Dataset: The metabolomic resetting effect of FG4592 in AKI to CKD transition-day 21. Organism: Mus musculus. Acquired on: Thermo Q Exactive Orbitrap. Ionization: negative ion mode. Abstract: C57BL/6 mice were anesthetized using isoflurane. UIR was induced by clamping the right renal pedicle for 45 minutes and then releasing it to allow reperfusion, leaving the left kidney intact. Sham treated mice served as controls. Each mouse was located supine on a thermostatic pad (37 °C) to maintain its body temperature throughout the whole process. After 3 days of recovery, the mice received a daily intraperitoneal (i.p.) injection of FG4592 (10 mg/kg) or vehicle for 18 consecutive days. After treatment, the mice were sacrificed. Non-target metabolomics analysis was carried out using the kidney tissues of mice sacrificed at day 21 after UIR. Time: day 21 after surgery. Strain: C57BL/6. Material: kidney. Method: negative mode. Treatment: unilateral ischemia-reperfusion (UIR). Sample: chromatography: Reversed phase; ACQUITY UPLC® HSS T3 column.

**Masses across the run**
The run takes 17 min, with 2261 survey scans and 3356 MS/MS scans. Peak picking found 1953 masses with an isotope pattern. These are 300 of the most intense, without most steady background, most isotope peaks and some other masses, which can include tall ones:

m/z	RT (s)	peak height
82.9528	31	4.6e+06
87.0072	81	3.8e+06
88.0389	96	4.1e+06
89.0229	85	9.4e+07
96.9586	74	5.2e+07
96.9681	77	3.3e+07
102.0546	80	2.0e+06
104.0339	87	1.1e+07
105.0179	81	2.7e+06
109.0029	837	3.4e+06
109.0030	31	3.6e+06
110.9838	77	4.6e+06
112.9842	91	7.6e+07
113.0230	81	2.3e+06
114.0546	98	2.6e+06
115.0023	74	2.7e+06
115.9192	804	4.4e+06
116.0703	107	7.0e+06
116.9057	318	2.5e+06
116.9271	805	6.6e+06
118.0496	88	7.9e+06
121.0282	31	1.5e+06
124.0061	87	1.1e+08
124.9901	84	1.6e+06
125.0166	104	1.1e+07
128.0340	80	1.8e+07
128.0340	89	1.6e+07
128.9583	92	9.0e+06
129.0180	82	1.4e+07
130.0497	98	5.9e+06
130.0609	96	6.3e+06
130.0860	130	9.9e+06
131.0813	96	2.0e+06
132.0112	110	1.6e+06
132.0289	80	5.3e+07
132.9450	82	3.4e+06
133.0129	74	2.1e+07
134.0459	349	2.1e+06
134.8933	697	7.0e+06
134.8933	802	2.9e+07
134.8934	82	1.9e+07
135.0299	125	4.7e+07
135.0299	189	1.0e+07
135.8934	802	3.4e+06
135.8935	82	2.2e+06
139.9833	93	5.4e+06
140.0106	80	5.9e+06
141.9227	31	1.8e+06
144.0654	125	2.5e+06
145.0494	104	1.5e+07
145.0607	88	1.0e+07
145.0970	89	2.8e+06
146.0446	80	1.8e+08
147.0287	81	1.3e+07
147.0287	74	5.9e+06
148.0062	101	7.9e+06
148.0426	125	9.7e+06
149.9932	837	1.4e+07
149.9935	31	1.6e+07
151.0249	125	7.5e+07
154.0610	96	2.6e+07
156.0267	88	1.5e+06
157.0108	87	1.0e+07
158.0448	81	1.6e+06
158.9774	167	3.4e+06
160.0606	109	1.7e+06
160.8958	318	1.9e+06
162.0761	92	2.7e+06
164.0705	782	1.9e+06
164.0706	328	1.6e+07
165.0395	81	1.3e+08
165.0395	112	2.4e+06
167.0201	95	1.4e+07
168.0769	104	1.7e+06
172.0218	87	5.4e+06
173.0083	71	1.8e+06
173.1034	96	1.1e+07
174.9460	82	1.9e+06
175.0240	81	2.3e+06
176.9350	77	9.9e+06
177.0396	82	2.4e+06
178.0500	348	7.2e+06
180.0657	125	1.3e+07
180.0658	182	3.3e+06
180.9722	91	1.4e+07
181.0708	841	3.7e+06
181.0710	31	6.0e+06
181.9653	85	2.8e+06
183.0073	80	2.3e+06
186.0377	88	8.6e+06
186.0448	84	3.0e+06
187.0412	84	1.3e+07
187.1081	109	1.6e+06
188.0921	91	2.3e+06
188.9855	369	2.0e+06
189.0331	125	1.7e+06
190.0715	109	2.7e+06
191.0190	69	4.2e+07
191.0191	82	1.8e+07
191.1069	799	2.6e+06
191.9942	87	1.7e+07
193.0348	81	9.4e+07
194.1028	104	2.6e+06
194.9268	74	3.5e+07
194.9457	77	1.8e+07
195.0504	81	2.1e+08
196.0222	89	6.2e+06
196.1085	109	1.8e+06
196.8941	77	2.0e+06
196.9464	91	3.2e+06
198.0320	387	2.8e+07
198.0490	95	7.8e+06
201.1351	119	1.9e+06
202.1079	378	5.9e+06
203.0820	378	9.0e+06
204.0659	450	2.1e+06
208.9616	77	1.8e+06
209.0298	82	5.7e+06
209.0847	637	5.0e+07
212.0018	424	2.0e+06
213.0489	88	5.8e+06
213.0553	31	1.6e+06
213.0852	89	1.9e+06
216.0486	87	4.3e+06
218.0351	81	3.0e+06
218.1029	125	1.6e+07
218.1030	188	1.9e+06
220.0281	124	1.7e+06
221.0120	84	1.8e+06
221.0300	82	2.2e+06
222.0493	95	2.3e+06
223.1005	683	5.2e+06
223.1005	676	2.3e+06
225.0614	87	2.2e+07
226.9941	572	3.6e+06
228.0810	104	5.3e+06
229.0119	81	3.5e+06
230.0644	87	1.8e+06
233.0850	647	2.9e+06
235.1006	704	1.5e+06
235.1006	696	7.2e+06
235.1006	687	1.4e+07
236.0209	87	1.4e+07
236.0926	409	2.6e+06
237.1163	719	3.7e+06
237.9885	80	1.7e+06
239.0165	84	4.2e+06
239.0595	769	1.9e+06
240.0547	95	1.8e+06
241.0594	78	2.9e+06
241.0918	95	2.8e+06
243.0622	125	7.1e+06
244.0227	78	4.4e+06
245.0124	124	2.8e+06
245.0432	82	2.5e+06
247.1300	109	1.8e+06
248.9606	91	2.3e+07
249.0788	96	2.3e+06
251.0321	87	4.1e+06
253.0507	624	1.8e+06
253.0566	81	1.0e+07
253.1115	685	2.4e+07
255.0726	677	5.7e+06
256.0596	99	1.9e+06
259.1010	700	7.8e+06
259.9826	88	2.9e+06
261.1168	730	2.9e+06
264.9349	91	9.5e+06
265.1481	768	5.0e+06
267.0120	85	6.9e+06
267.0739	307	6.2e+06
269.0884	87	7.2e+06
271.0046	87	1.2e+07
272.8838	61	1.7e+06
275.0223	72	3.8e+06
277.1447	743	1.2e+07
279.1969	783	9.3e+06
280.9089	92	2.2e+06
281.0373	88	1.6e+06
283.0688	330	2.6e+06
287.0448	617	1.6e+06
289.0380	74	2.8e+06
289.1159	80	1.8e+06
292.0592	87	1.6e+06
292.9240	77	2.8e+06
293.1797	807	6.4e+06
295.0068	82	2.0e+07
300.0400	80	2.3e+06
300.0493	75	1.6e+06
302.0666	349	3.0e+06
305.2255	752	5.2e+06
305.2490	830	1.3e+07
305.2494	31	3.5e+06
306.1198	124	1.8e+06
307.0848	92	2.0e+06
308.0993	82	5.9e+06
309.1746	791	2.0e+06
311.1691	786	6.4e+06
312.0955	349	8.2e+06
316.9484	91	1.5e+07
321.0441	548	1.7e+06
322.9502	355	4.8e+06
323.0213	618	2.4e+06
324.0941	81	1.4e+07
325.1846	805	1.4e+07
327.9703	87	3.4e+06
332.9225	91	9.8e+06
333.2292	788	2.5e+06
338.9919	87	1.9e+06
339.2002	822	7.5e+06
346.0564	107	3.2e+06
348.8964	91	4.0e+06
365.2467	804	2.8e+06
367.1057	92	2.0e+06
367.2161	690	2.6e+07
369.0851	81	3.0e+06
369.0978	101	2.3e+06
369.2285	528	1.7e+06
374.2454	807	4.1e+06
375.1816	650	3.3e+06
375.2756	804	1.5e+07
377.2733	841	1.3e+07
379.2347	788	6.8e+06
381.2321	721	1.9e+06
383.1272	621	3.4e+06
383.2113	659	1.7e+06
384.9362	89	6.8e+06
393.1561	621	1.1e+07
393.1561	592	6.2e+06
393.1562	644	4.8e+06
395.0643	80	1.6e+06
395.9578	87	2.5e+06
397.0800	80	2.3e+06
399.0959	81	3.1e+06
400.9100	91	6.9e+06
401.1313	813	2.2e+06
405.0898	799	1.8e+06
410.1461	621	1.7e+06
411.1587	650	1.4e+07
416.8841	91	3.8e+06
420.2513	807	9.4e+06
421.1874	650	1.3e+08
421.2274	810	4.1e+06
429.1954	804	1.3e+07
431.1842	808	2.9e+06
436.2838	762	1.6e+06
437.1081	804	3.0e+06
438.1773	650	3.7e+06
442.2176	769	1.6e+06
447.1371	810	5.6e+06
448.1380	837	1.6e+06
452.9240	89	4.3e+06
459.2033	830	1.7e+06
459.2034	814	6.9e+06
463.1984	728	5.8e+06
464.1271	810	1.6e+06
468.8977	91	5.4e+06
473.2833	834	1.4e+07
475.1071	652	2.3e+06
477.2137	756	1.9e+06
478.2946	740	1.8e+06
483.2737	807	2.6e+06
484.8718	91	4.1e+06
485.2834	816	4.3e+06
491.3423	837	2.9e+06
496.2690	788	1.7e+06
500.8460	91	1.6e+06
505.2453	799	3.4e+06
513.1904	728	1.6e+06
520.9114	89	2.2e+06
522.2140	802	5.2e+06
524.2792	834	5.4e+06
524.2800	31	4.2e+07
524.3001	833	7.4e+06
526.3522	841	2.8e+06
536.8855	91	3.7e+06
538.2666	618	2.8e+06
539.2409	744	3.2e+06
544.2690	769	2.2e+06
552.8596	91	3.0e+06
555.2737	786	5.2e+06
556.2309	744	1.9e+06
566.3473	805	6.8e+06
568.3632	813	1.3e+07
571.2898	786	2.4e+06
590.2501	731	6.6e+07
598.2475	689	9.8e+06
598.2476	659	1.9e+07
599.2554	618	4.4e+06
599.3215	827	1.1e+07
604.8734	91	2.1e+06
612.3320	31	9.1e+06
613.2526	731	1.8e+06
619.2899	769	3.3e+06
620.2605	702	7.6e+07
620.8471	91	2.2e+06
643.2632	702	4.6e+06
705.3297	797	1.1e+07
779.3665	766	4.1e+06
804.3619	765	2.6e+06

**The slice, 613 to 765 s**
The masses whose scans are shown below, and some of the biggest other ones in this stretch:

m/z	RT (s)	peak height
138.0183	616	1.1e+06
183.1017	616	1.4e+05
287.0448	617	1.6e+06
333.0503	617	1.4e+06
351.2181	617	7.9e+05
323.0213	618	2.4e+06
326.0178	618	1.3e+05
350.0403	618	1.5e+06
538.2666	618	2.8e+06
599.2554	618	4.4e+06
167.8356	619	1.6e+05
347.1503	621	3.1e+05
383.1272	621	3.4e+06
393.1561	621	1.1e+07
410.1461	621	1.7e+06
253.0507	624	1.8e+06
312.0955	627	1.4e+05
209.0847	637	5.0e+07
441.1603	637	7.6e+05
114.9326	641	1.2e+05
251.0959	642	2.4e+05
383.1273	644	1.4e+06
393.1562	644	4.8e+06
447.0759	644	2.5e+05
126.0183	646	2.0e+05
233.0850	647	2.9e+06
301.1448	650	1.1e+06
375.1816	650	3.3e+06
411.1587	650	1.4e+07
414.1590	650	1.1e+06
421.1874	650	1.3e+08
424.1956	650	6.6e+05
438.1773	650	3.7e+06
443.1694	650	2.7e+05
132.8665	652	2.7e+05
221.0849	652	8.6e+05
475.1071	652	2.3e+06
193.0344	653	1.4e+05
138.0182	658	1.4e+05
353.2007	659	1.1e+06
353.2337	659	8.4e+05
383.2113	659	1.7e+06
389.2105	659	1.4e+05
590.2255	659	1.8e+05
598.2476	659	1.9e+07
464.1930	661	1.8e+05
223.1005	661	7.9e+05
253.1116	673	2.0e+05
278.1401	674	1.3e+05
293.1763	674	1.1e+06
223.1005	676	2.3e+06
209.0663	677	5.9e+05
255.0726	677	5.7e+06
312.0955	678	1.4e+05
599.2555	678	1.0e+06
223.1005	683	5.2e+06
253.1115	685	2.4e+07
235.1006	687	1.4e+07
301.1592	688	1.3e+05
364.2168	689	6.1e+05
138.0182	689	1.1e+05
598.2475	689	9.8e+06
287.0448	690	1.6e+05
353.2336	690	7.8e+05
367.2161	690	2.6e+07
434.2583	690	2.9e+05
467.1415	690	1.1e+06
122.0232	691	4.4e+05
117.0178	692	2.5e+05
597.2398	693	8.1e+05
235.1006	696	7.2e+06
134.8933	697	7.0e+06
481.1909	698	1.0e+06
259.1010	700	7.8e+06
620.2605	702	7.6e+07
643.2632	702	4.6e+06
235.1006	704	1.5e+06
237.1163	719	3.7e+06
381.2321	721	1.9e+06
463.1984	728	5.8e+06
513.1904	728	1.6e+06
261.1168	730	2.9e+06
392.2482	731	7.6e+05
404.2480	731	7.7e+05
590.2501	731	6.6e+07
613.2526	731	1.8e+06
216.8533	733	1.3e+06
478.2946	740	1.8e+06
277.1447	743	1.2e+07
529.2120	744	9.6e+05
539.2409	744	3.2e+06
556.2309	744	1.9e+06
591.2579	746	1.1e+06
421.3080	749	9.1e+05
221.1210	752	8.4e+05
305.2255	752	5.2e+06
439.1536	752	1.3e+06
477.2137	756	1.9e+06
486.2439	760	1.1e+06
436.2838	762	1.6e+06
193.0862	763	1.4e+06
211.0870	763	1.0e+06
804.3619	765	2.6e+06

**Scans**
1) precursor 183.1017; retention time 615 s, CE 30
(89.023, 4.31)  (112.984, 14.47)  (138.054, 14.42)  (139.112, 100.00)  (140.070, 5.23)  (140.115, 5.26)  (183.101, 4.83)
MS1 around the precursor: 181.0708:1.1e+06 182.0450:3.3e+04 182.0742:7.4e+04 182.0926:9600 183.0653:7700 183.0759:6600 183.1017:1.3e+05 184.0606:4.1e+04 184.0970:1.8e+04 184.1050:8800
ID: Likely formula C10H16O3 ([M-H]-, ion C10H15O3-).
Peak assignments: 89.023 = C3H5O3- (C7H10 lost) | 139.112 = C9H15O- (CO2 lost) | 183.101 = precursor

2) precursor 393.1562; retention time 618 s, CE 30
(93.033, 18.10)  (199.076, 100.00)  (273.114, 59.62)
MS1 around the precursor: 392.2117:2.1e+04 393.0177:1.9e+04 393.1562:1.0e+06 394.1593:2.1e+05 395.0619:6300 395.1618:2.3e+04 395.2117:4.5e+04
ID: Candidate ion formulas, none certain: C17H31O6P2-, score 0.39; C21H21N4O4-, score 0.16. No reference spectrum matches.

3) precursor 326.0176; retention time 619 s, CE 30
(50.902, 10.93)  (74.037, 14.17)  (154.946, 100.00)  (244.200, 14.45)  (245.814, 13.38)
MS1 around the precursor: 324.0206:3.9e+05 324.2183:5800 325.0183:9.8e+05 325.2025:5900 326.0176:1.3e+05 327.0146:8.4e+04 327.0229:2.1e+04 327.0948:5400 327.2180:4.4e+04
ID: Likely inorganic or metal-containing ion.

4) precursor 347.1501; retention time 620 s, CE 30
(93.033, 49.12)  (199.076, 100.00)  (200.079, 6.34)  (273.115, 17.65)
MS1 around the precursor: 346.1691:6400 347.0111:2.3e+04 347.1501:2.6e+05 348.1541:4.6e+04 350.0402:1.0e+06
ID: Candidate ion formulas, none certain: C20H19N4O2-, score 0.42. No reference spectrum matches.

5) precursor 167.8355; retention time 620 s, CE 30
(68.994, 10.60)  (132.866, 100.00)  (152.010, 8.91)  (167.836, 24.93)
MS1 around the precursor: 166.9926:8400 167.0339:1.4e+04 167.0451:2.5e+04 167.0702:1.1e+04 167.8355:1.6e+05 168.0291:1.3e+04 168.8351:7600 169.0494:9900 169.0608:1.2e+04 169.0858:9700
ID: Likely inorganic or metal-containing ion.

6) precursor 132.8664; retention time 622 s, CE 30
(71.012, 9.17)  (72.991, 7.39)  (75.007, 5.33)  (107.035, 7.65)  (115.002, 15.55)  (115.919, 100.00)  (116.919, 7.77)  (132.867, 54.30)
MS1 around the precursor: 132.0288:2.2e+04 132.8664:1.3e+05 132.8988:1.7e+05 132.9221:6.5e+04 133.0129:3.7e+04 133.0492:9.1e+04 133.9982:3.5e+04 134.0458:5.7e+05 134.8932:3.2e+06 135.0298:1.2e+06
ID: Formula: undetermined. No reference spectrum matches. The spectrum may be mixed.

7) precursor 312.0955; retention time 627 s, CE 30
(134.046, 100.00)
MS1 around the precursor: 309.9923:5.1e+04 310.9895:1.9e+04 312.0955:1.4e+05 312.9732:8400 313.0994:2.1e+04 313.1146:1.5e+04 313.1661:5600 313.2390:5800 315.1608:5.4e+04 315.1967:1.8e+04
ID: [M+HCOO]- of C10H13N5O4; a weak lead is Adenosine, Nc1ncnc2c1ncn2C1OC(CO)C(O)C1O or something close to it. This scan alone may not settle the call.
Structure candidates for C10H13N5O4 [M+HCOO]-, most likely first: 0.47 Adenosine, Nc1ncnc2c1ncn2C1OC(CO)C(O)C1O | 0.04 Nc1ncnc2c1ncn2C(CO)OC(C=O)CO | 0.04 Nc1nncc2c1ncn2C1OC(CO)C(O)C1O | 0.04 2-(hydroxymethyl)-5-(2-imino-1H-purin-9-yl)oxolane-3,4-diol, N=c1nc2c(c[nH]1)ncn2C1OC(CO)C(O)C1O | 0.03 4-(6-aminopurin-9-yl)-2-(hydroxymethyl)oxolane-3,4-diol, Nc1ncnc2c1ncn2C1(O)COC(CO)C1O | 0.38 something else

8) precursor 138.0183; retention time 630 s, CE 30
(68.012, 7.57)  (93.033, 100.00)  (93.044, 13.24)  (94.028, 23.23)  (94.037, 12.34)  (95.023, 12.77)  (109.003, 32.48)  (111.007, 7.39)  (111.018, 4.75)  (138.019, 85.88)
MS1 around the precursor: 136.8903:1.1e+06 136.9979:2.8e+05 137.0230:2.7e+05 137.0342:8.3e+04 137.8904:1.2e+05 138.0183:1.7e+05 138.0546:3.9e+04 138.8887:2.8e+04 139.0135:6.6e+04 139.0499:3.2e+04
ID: Likely formula C6H5NO3 ([M-H]-, ion C6H4NO3-). The spectrum may be mixed.

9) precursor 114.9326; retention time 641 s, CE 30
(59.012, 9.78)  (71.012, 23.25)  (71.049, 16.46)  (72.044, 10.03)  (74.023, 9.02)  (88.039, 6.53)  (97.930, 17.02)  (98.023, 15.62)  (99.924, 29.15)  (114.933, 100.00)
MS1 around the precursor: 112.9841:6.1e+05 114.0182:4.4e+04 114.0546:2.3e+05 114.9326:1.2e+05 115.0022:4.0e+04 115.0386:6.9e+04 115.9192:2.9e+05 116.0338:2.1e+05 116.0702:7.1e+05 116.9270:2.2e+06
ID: Formula: undetermined. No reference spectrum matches. The spectrum may be mixed.

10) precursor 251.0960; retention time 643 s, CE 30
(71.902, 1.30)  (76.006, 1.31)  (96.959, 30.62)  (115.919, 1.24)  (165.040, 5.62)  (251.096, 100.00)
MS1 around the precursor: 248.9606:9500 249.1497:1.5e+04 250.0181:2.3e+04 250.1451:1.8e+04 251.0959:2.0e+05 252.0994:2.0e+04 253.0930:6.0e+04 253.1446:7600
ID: Likely formula C10H20O5S ([M-H]-, ion C10H19O5S-). Class: Organic sulfonic acids and derivatives. This scan alone may not settle the call.
Structure candidates for C10H20O5S [M-H]-, most likely first: 0.42 2-octoxy-2-oxoethanesulfonic acid, CCCCCCCCOC(=O)CS(=O)(=O)O | 0.05 2-(6-methylheptoxy)-2-oxoethanesulfonic acid, CC(C)CCCCCOC(=O)CS(=O)(=O)O | 0.05 CCCCC(CC)COC(=O)CS(=O)(=O)O (in silico) | 0.48 something else
Peak assignments: 96.959 = HO4S- | 251.096 = precursor

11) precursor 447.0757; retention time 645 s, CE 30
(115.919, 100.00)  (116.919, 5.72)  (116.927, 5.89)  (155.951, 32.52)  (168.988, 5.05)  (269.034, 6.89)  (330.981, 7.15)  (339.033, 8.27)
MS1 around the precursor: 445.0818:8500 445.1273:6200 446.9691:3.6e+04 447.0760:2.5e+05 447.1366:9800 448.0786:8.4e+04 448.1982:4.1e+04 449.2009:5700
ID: Likely inorganic or metal-containing ion.

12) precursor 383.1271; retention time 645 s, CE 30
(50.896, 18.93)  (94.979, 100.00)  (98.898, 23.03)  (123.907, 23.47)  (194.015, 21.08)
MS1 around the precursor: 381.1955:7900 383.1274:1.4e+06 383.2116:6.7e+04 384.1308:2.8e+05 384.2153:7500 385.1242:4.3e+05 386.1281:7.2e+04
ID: Candidate ion formulas, none certain: C22H20FO5-, score 0.08. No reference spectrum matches.

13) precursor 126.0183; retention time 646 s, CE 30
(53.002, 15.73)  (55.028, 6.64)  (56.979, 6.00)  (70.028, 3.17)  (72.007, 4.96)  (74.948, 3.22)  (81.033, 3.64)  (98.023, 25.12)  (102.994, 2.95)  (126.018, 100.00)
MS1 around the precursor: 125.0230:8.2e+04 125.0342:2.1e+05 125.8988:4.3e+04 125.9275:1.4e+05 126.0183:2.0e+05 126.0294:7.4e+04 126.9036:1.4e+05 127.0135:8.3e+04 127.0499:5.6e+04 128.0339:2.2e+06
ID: The ion is C5H4NO3-.
Peak assignments: 53.002 = C3HO- (C2H3NO2 lost) | 70.028 = C3H4NO- (C2O2 lost) | 72.007 = C2H2NO2- (C3H2O lost) | 98.023 = C4H4NO2- (CO lost) | 126.018 = precursor

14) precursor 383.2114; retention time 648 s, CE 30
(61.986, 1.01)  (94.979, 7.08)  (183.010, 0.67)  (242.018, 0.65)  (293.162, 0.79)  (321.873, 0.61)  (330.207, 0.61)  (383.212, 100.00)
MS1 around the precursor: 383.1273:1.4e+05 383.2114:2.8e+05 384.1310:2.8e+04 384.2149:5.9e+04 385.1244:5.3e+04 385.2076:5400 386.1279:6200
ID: Candidate ion formulas, none certain: C18H31N4O3S-, score 0.15. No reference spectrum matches.

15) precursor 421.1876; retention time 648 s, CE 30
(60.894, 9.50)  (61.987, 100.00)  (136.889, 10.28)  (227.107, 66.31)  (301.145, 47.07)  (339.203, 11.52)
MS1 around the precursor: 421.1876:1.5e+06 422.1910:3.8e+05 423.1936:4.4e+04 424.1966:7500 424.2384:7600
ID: Candidate ion formulas, none certain: C21H30N2O5P-, score 0.19. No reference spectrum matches.

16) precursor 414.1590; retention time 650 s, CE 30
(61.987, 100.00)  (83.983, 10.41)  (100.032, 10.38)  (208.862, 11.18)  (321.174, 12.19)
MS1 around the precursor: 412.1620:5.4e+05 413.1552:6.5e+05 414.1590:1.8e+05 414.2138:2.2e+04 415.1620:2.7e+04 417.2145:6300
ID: Candidate ion formulas, none certain: C15H28NO12-, score 0.47. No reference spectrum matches.

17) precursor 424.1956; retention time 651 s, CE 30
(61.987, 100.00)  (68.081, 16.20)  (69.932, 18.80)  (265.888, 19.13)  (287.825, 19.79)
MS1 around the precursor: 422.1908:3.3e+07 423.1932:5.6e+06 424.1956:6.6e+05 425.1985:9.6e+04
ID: Candidate ion formulas, none certain: C21H30NO8-, score 0.09. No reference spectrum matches.

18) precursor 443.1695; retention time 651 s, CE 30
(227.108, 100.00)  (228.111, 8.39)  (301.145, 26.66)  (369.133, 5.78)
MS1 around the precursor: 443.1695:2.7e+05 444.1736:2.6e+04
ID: Candidate ion formulas, none certain: C24H27O8-, score 0.84; C25H23N4O4-, score 0.08. Assuming C24H27O8-: fragments: 369.133 C21H21O6-, 301.145 C18H21O4-, 227.108 C15H15O2-. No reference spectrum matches.

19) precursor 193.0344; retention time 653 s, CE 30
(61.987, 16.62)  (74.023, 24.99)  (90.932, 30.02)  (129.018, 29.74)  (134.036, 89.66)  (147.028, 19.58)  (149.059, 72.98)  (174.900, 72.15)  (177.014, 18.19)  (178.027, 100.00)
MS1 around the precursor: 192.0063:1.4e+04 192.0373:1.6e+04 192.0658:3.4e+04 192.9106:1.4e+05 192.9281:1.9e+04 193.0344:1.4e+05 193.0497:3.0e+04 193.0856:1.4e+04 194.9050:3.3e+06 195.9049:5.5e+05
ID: Tentative composition C6H9O7-. The spectrum may be mixed.

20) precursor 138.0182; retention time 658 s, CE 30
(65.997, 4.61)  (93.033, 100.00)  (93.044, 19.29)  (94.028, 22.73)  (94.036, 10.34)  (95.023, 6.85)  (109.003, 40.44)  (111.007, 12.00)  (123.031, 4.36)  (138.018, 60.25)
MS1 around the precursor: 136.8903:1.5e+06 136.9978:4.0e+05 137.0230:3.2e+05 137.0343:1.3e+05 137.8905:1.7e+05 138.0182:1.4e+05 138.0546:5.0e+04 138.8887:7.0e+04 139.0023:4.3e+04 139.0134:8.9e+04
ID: Likely formula C6H5NO3 ([M-H]-, ion C6H4NO3-). The spectrum may be mixed.

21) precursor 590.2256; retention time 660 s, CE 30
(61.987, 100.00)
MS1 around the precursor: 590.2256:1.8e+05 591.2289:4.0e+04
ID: Candidate ion formulas, none certain: C29H36NO12-, score 0.15. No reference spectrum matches.

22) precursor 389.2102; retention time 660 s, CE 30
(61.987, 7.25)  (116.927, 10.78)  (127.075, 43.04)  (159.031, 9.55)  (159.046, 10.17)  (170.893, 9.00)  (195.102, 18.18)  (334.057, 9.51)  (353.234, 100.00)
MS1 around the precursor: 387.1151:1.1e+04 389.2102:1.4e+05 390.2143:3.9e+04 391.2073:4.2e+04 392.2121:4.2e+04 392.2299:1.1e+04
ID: Neutral losses: HCl to 353.234. Candidate ion formulas, none certain: C21H30ClN4O-, score 0.14. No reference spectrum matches.

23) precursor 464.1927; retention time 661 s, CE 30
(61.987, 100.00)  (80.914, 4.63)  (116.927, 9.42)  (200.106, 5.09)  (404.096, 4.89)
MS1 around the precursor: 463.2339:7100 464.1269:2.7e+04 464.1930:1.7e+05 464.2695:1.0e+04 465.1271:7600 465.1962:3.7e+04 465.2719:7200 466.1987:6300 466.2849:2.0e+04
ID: Candidate ion formulas, none certain: C23H30NO9-, score 0.42; C16H34NO14-, score 0.09. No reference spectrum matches.

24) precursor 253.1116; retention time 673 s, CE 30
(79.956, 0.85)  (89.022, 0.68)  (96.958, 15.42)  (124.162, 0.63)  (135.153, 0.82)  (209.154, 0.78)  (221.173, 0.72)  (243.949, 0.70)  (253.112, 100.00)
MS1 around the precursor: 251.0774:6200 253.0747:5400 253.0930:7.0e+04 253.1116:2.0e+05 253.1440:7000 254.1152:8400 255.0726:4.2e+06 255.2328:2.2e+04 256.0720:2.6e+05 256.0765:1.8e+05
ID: Candidate ion formulas, none certain: C10H21O5S-, score 0.20. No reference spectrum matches.

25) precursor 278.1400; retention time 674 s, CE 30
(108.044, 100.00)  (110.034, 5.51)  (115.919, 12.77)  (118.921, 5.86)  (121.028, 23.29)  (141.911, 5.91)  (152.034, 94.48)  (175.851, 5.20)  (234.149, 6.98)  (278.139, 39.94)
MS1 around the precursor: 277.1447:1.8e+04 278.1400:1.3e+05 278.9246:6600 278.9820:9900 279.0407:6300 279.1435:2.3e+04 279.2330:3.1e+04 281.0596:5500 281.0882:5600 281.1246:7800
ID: Candidate ion formulas, none certain: C15H20NO4-, score 0.78. Top candidate: [M-H]- of C15H21NO4. Assuming C15H20NO4-: fragments: 234.149 C14H20NO2-, 152.034 C7H6NO3-, 121.028 C7H5O2-, 108.044 C6H6NO-. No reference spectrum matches.

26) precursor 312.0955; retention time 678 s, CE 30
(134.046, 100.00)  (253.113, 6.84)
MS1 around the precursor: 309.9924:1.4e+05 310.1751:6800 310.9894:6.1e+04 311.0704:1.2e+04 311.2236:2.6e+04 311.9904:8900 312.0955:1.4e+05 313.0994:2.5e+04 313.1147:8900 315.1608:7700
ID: Tentative composition C11H14N5O6-.
Structure candidates for C10H13N5O4 [M+HCOO]-, most likely first: 0.38 Adenosine, Nc1ncnc2c1ncn2C1OC(CO)C(O)C1O | 0.62 something else

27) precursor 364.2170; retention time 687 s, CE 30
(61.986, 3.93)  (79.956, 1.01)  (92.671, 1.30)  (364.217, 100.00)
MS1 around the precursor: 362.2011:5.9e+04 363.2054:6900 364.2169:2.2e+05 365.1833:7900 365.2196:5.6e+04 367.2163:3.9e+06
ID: Tentative composition C17H34NO5S-. Class: Fatty Acyls. This scan alone may not settle the call.

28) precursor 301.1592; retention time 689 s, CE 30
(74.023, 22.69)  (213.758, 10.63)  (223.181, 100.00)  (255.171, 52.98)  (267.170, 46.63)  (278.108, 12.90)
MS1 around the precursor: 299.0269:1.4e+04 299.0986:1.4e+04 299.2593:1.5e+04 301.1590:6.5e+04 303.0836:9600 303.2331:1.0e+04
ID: Neutral losses: H2S to 267.170. Fragments with one fitting formula: 74.023 C2H4NO2-. Candidate ion formulas, none certain: C14H25N2O3S-, score 0.14. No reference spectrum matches.

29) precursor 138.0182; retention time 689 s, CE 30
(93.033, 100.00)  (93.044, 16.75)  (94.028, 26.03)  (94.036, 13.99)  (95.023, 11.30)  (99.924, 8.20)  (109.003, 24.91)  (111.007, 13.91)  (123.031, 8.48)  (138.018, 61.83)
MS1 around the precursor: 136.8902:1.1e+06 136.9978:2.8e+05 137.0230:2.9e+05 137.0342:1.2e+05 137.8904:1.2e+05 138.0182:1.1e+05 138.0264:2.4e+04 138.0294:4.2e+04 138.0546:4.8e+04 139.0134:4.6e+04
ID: Likely formula C6H5NO3 ([M-H]-, ion C6H4NO3-). The spectrum may be mixed.

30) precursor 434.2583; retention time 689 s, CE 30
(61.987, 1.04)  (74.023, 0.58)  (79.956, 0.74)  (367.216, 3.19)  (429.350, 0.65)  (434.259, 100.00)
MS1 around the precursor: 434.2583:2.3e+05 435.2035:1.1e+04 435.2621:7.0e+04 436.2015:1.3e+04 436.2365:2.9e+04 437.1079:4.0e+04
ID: Fragments with one fitting formula: 74.023 C2H4NO2-. Candidate ion formulas, none certain: C21H40NO6S-, score 0.17. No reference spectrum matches.

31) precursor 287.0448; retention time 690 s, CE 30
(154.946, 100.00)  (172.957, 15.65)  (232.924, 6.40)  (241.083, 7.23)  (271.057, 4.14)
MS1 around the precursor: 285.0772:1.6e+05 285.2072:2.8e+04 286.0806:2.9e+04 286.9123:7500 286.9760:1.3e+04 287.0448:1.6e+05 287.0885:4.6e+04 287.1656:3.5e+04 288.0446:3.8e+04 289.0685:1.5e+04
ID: Likely inorganic or metal-containing ion.

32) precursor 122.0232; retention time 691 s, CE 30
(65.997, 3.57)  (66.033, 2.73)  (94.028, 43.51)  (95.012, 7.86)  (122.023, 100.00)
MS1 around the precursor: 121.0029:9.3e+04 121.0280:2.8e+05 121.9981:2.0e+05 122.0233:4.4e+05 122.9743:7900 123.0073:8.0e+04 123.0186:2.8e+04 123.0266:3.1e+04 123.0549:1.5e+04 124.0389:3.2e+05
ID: Likely formula C6H5NO2 ([M-H]-, ion C6H4NO2-).
Peak assignments: 65.997 = C3NO- (C3H4O lost) | 66.033 = C4H4N- (C2O2 lost) | 94.028 = C5H4NO- (CO lost) | 95.012 = C5H3O2- (HCN lost) | 122.023 = precursor

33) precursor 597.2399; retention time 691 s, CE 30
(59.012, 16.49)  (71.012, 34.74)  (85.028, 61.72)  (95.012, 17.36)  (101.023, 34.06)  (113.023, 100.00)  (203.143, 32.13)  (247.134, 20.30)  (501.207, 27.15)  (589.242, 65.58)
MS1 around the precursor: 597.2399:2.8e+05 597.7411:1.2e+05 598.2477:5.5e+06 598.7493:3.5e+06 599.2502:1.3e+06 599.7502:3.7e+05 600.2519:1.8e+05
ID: Likely multiply charged ion. This ion alone may not settle the call.

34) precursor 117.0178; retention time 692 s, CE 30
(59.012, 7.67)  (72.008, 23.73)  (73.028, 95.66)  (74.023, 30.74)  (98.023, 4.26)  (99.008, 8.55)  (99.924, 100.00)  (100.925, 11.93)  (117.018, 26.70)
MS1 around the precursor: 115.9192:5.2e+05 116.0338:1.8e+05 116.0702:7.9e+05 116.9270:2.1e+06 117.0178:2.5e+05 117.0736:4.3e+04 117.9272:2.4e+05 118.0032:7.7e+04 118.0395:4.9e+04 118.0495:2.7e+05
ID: The ion is C4H5O4-. This scan alone may not settle the call. The spectrum may be mixed.

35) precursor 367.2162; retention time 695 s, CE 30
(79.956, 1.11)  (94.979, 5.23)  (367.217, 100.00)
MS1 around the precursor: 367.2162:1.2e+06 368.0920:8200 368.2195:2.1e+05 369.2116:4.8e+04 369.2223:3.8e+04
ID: Tentative composition C17H35O6S-.
Structure candidates for C17H36O6S [M-H]-, most likely first: 0.18 3-(2-dodecoxyethoxy)-2-hydroxypropane-1-sulfonic acid, CCCCCCCCCCCCOCCOCC(O)CS(=O)(=O)O | 0.04 CCCCCCCCCCCCC(O)COCC(O)CS(=O)(=O)O (in silico) | 0.78 something else
Peak assignments: 94.979 = CH3O3S- | 367.217 = precursor

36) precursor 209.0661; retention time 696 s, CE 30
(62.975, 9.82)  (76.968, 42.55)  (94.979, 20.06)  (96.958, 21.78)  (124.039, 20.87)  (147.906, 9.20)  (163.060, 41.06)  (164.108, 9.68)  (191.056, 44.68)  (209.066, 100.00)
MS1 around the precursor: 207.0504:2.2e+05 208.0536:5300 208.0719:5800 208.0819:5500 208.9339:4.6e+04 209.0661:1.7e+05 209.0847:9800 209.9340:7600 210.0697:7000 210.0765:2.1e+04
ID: Tentative composition C7H13O7-. This ion alone may not settle the call.

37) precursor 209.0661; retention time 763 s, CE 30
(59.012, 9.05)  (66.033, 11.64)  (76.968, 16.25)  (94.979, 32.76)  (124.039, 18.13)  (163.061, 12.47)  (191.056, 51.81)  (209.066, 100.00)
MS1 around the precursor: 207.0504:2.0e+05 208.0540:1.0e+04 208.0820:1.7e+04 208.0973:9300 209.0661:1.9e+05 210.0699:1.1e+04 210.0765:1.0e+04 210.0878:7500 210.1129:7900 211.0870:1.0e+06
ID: The ion is C7H13O7-. This ion alone may not settle the call.

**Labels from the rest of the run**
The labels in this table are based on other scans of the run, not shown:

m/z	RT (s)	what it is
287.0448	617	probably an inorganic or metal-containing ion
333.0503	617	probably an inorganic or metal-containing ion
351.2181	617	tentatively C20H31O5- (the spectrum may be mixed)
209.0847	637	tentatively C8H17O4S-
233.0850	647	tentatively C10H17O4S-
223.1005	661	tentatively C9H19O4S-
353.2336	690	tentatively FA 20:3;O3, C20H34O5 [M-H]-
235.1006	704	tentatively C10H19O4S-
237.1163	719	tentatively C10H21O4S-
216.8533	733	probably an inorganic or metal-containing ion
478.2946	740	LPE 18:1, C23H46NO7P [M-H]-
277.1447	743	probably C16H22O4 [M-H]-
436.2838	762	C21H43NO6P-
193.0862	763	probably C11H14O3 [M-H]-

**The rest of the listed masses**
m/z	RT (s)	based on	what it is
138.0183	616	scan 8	probably C6H5NO3 [M-H]- (the spectrum may be mixed)
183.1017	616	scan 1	probably C10H16O3 [M-H]-
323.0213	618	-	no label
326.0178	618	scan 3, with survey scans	probably an isotope peak of 323.0213
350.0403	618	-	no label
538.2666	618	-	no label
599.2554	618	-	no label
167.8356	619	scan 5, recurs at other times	probably an inorganic or metal-containing ion (perhaps background, or a peak's tail)
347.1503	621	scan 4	no label
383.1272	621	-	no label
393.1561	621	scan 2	no label
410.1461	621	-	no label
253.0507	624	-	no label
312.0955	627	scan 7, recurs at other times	tentatively Adenosine or an isomer, C10H13N5O4 [M+HCOO]- (perhaps background, or a peak's tail)
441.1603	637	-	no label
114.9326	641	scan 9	no label
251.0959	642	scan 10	probably C10H20O5S [M-H]-
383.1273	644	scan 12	no label
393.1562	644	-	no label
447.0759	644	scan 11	probably an inorganic or metal-containing ion
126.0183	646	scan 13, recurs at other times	C5H4NO3- (perhaps background, or a peak's tail)
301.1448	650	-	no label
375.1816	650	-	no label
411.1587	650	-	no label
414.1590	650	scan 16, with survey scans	probably an isotope peak of 411.1587
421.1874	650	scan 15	no label
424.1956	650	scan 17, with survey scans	probably an isotope peak of 421.1874
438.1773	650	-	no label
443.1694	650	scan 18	no label
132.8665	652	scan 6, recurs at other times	no label (perhaps background, or a peak's tail)
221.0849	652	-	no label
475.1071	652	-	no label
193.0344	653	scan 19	tentatively C6H9O7- (the spectrum may be mixed)
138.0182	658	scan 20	probably C6H5NO3 [M-H]- (the spectrum may be mixed)
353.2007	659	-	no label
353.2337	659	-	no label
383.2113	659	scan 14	no label
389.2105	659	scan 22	no label
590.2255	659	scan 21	no label
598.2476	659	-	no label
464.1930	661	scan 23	no label
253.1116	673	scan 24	no label
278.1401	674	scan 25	no label
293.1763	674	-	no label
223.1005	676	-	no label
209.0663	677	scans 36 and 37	tentatively C7H13O7-
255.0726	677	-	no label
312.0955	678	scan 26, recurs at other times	tentatively C11H14N5O6- (perhaps background, or a peak's tail)
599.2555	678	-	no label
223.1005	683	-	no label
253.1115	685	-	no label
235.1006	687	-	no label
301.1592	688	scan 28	no label
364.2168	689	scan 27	tentatively C17H34NO5S-
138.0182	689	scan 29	probably C6H5NO3 [M-H]- (the spectrum may be mixed)
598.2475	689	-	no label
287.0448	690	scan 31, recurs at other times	probably an inorganic or metal-containing ion (perhaps background, or a peak's tail)
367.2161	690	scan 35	tentatively C17H35O6S-
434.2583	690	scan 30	no label
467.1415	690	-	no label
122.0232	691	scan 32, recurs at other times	probably C6H5NO2 [M-H]- (perhaps background, or a peak's tail)
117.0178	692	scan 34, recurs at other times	probably C4H5O4- (the spectrum may be mixed) (perhaps background, or a peak's tail)
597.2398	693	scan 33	probably a multiply charged ion
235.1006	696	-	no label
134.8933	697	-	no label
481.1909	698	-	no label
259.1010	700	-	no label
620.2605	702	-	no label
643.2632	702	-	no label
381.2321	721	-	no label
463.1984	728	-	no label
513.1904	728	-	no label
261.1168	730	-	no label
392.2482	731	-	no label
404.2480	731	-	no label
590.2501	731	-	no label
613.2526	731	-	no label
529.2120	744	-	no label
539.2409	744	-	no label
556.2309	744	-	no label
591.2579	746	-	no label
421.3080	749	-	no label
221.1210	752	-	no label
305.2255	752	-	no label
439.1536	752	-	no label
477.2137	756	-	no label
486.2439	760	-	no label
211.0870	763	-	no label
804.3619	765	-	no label